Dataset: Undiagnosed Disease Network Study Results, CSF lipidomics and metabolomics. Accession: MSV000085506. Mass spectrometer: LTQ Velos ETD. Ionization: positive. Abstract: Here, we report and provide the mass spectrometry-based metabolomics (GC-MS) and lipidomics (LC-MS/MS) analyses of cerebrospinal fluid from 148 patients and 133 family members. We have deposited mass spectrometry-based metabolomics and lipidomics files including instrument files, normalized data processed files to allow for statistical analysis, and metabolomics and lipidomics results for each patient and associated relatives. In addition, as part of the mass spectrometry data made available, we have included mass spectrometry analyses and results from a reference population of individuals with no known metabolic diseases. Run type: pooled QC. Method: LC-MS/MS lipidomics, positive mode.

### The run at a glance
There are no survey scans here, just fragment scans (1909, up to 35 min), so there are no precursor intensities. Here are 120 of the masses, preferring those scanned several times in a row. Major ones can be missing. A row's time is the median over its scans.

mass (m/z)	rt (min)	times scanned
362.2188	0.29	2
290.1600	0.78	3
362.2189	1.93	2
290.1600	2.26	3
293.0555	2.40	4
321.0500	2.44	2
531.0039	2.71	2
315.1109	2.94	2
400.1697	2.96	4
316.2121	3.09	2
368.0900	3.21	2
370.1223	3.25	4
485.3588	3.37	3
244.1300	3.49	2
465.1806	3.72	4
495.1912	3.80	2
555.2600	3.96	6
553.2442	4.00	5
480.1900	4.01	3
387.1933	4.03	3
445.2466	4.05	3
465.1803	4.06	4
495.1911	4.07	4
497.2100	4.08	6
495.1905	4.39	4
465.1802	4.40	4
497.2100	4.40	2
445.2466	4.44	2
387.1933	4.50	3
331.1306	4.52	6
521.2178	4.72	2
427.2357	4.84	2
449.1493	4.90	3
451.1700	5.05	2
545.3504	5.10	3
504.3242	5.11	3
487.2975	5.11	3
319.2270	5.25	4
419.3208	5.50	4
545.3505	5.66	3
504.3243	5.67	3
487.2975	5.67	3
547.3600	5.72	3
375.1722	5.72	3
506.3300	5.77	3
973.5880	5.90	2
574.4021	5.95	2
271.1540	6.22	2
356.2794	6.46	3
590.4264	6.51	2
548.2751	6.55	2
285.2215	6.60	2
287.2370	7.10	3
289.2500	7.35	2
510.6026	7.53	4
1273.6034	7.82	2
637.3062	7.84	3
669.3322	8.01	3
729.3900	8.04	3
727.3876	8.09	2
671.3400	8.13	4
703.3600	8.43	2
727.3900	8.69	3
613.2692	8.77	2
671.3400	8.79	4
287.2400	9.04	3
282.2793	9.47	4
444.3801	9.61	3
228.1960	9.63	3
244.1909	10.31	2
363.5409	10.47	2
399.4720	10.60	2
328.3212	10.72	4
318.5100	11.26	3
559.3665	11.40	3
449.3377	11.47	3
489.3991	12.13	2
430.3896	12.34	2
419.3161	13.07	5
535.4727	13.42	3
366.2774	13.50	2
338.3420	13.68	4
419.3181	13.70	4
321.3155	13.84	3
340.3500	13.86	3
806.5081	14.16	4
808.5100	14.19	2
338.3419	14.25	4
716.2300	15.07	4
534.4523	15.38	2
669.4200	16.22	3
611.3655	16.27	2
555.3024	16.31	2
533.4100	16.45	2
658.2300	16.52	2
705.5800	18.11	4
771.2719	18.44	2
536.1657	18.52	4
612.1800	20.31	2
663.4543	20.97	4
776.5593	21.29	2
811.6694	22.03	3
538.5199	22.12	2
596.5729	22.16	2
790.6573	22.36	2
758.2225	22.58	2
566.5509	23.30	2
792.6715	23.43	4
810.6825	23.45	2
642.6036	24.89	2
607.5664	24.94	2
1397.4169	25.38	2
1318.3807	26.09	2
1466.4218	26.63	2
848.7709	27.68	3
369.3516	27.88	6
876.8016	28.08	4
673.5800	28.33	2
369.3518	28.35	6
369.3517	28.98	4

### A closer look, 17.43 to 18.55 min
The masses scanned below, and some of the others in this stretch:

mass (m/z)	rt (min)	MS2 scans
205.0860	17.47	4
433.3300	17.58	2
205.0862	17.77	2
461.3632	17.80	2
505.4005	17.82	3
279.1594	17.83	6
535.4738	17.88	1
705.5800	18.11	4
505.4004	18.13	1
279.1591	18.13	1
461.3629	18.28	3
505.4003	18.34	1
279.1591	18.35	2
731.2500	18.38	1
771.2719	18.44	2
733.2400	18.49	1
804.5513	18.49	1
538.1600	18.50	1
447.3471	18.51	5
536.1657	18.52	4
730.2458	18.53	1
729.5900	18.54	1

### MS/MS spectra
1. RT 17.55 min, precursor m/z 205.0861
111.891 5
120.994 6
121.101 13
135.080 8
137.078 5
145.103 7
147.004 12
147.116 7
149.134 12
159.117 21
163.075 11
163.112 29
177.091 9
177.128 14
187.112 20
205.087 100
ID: Ion formula probably C12H13O3+. A better scan would help confirm this.

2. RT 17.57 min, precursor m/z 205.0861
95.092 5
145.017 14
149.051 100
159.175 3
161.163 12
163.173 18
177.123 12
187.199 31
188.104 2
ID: Ion formula probably C12H13O3+. A better scan would help confirm this. Some main peaks are unassigned, so the spectrum may be mixed.

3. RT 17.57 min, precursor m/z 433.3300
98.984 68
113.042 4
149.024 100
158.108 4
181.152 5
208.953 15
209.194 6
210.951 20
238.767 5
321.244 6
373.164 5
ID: Ion formula probably C27H45O4+.

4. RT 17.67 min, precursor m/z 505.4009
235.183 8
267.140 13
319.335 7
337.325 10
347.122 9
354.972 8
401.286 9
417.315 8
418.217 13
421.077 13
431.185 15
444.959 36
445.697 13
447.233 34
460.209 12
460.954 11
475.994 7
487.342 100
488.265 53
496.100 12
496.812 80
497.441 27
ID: Ion formula probably C30H53N2O4+. A better scan would help confirm this.

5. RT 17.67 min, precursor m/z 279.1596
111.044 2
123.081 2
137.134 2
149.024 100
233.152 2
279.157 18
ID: Tentatively Dibutyl phthalate, CCCCOC(=O)c1ccccc1C(=O)OCCCC or a related isomer (C16H22O4, [M+H]+).
Peak assignments:
- 149.024 = C8H5O3+
- 279.157 = C16H23O4+ precursor

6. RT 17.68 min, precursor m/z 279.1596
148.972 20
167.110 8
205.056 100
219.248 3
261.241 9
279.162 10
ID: The ion is C16H23O4+. A better scan would help confirm this. Some main peaks are unassigned, so the spectrum may be mixed.

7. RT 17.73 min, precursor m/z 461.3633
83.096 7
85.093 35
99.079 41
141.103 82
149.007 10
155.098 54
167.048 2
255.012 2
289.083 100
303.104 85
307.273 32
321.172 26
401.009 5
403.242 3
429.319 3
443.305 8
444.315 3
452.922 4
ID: The ion is C29H49O4+. A better scan would help confirm this. Some main peaks are unassigned, so the spectrum may be mixed.

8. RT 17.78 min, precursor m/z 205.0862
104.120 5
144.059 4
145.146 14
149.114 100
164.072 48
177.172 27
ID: Ion formula probably C12H13O3+. A better scan would help confirm this. Some main peaks are unassigned, so the spectrum may be mixed.

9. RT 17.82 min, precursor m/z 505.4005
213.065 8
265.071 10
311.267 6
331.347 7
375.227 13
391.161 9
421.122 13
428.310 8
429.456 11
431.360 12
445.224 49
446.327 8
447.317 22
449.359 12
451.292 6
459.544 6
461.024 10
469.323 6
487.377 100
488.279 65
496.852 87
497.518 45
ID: Ion formula probably C30H53N2O4+. A better scan would help confirm this. Some main peaks are unassigned, so the spectrum may be mixed.

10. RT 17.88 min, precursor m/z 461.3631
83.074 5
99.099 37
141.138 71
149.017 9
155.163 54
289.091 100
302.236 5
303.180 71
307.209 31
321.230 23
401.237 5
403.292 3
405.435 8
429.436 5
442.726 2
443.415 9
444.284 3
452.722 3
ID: Ion formula probably C29H49O4+. A better scan would help confirm this. Some main peaks are unassigned, so the spectrum may be mixed.

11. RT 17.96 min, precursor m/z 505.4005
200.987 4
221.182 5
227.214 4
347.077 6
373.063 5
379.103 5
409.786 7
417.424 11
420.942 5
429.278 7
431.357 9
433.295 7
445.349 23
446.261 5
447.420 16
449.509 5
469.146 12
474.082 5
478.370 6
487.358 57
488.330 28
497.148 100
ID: Ion formula probably C30H53N2O4+. A better scan would help confirm this. Some main peaks are unassigned, so the spectrum may be mixed.

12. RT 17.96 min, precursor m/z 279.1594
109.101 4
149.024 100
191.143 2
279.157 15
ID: [M+H]+ of C16H22O4; probably Dibutyl phthalate, CCCCOC(=O)c1ccccc1C(=O)OCCCC or a near isomer. Likely class: Benzene and substituted derivatives.
Peak assignments:
- 109.101 = C8H13+
- 149.024 = C8H5O3+
- 279.157 = C16H23O4+ precursor

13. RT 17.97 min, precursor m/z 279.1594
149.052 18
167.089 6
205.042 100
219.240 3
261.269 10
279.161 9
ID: The ion is C16H23O4+. A better scan would help confirm this. Some main peaks are unassigned, so the spectrum may be mixed.

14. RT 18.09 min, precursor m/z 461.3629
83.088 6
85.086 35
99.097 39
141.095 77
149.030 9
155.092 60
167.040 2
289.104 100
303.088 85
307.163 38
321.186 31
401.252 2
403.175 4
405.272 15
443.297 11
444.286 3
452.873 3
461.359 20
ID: The ion is C29H49O4+. A better scan would help confirm this. Some main peaks are unassigned, so the spectrum may be mixed.

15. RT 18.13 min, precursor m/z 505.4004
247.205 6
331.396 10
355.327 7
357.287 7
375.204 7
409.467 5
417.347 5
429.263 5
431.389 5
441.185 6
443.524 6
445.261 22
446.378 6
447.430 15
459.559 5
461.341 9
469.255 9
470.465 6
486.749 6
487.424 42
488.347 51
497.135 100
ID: Ion formula probably C30H53N2O4+. A better scan would help confirm this. Some main peaks are unassigned, so the spectrum may be mixed.

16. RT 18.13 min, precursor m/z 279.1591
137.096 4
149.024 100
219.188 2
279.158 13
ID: Tentatively Dibutyl phthalate, CCCCOC(=O)c1ccccc1C(=O)OCCCC or a related isomer (C16H22O4, [M+H]+). Likely class: Benzene and substituted derivatives.
Peak assignments:
- 149.024 = C8H5O3+
- 279.158 = C16H23O4+ precursor
Ranked candidates for C16H22O4 [M+H]+:
- Dibutyl phthalate, CCCCOC(=O)c1ccccc1C(=O)OCCCC (0.36)
- Diisobutyl phthalate, CC(C)COC(=O)c1ccccc1C(=O)OCC(C)C (0.06)
- Octyl hydrogen phthalate, CCCCCCCCOC(=O)c1ccccc1C(=O)O (0.06)
- something else (0.52)

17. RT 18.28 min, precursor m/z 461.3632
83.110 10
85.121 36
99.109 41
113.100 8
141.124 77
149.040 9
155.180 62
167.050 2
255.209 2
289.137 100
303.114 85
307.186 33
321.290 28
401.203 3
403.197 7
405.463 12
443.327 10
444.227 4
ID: The ion is C29H49O4+. A better scan would help confirm this. Some main peaks are unassigned, so the spectrum may be mixed.

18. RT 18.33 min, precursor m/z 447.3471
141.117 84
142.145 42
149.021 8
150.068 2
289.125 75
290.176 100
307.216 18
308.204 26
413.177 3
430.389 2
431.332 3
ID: Ion formula probably C28H47O4+. A better scan would help confirm this. Some main peaks are unassigned, so the spectrum may be mixed.

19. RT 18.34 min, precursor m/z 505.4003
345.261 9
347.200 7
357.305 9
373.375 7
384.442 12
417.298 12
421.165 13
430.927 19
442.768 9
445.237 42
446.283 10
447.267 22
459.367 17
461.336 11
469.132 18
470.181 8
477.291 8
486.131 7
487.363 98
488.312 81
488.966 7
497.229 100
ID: Ion formula probably C30H53N2O4+. A better scan would help confirm this.

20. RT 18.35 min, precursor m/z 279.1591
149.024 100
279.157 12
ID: C16H23O4+; most likely C16H22O4 as [M+H]+. No structure assigned. Likely class: Benzene and substituted derivatives.
Peak assignments:
- 149.024 = C8H5O3+
- 279.157 = C16H23O4+ precursor
Ranked candidates for C16H22O4 [M+H]+:
- Dibutyl phthalate, CCCCOC(=O)c1ccccc1C(=O)OCCCC (0.30)
- Diisobutyl phthalate, CC(C)COC(=O)c1ccccc1C(=O)OCC(C)C (0.05)
- Octyl hydrogen phthalate, CCCCCCCCOC(=O)c1ccccc1C(=O)O (0.05)
- something else (0.60)

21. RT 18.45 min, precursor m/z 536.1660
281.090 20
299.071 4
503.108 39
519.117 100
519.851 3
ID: Likely siloxane background ion. A better scan would help confirm this.

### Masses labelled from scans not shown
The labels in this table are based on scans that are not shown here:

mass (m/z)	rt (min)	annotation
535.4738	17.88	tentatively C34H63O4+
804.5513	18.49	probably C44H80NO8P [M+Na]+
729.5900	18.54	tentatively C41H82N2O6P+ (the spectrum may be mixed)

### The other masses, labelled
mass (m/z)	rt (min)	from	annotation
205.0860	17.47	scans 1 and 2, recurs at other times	tentatively C12H13O3+ (perhaps background, or a peak's tail)
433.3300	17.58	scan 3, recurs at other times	tentatively C27H45O4+ (perhaps background, or a peak's tail)
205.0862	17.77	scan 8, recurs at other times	tentatively C12H13O3+ (the spectrum may be mixed) (perhaps background, or a peak's tail)
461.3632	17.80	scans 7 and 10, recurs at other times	probably C29H49O4+ (the spectrum may be mixed) (perhaps background, or a peak's tail)
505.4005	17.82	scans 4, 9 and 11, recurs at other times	tentatively C30H53N2O4+ (perhaps background, or a peak's tail)
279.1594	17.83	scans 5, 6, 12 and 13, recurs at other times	likely Dibutyl phthalate or an isomer, C16H22O4 [M+H]+, usually a lab contaminant (perhaps background, or a peak's tail)
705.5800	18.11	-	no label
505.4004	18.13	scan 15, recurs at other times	tentatively C30H53N2O4+ (the spectrum may be mixed) (perhaps background, or a peak's tail)
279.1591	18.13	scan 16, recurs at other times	tentatively Dibutyl phthalate or an isomer, C16H22O4 [M+H]+, usually a lab contaminant (perhaps background, or a peak's tail)
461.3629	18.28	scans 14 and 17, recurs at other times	probably C29H49O4+ (the spectrum may be mixed) (perhaps background, or a peak's tail)
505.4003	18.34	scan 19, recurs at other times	tentatively C30H53N2O4+ (perhaps background, or a peak's tail)
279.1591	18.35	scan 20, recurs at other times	probably C16H22O4 [M+H]+ (perhaps background, or a peak's tail)
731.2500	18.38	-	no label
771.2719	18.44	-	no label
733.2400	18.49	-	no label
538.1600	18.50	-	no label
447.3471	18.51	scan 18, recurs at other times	tentatively C28H47O4+ (the spectrum may be mixed) (perhaps background, or a peak's tail)
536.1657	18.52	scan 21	probably a siloxane background ion
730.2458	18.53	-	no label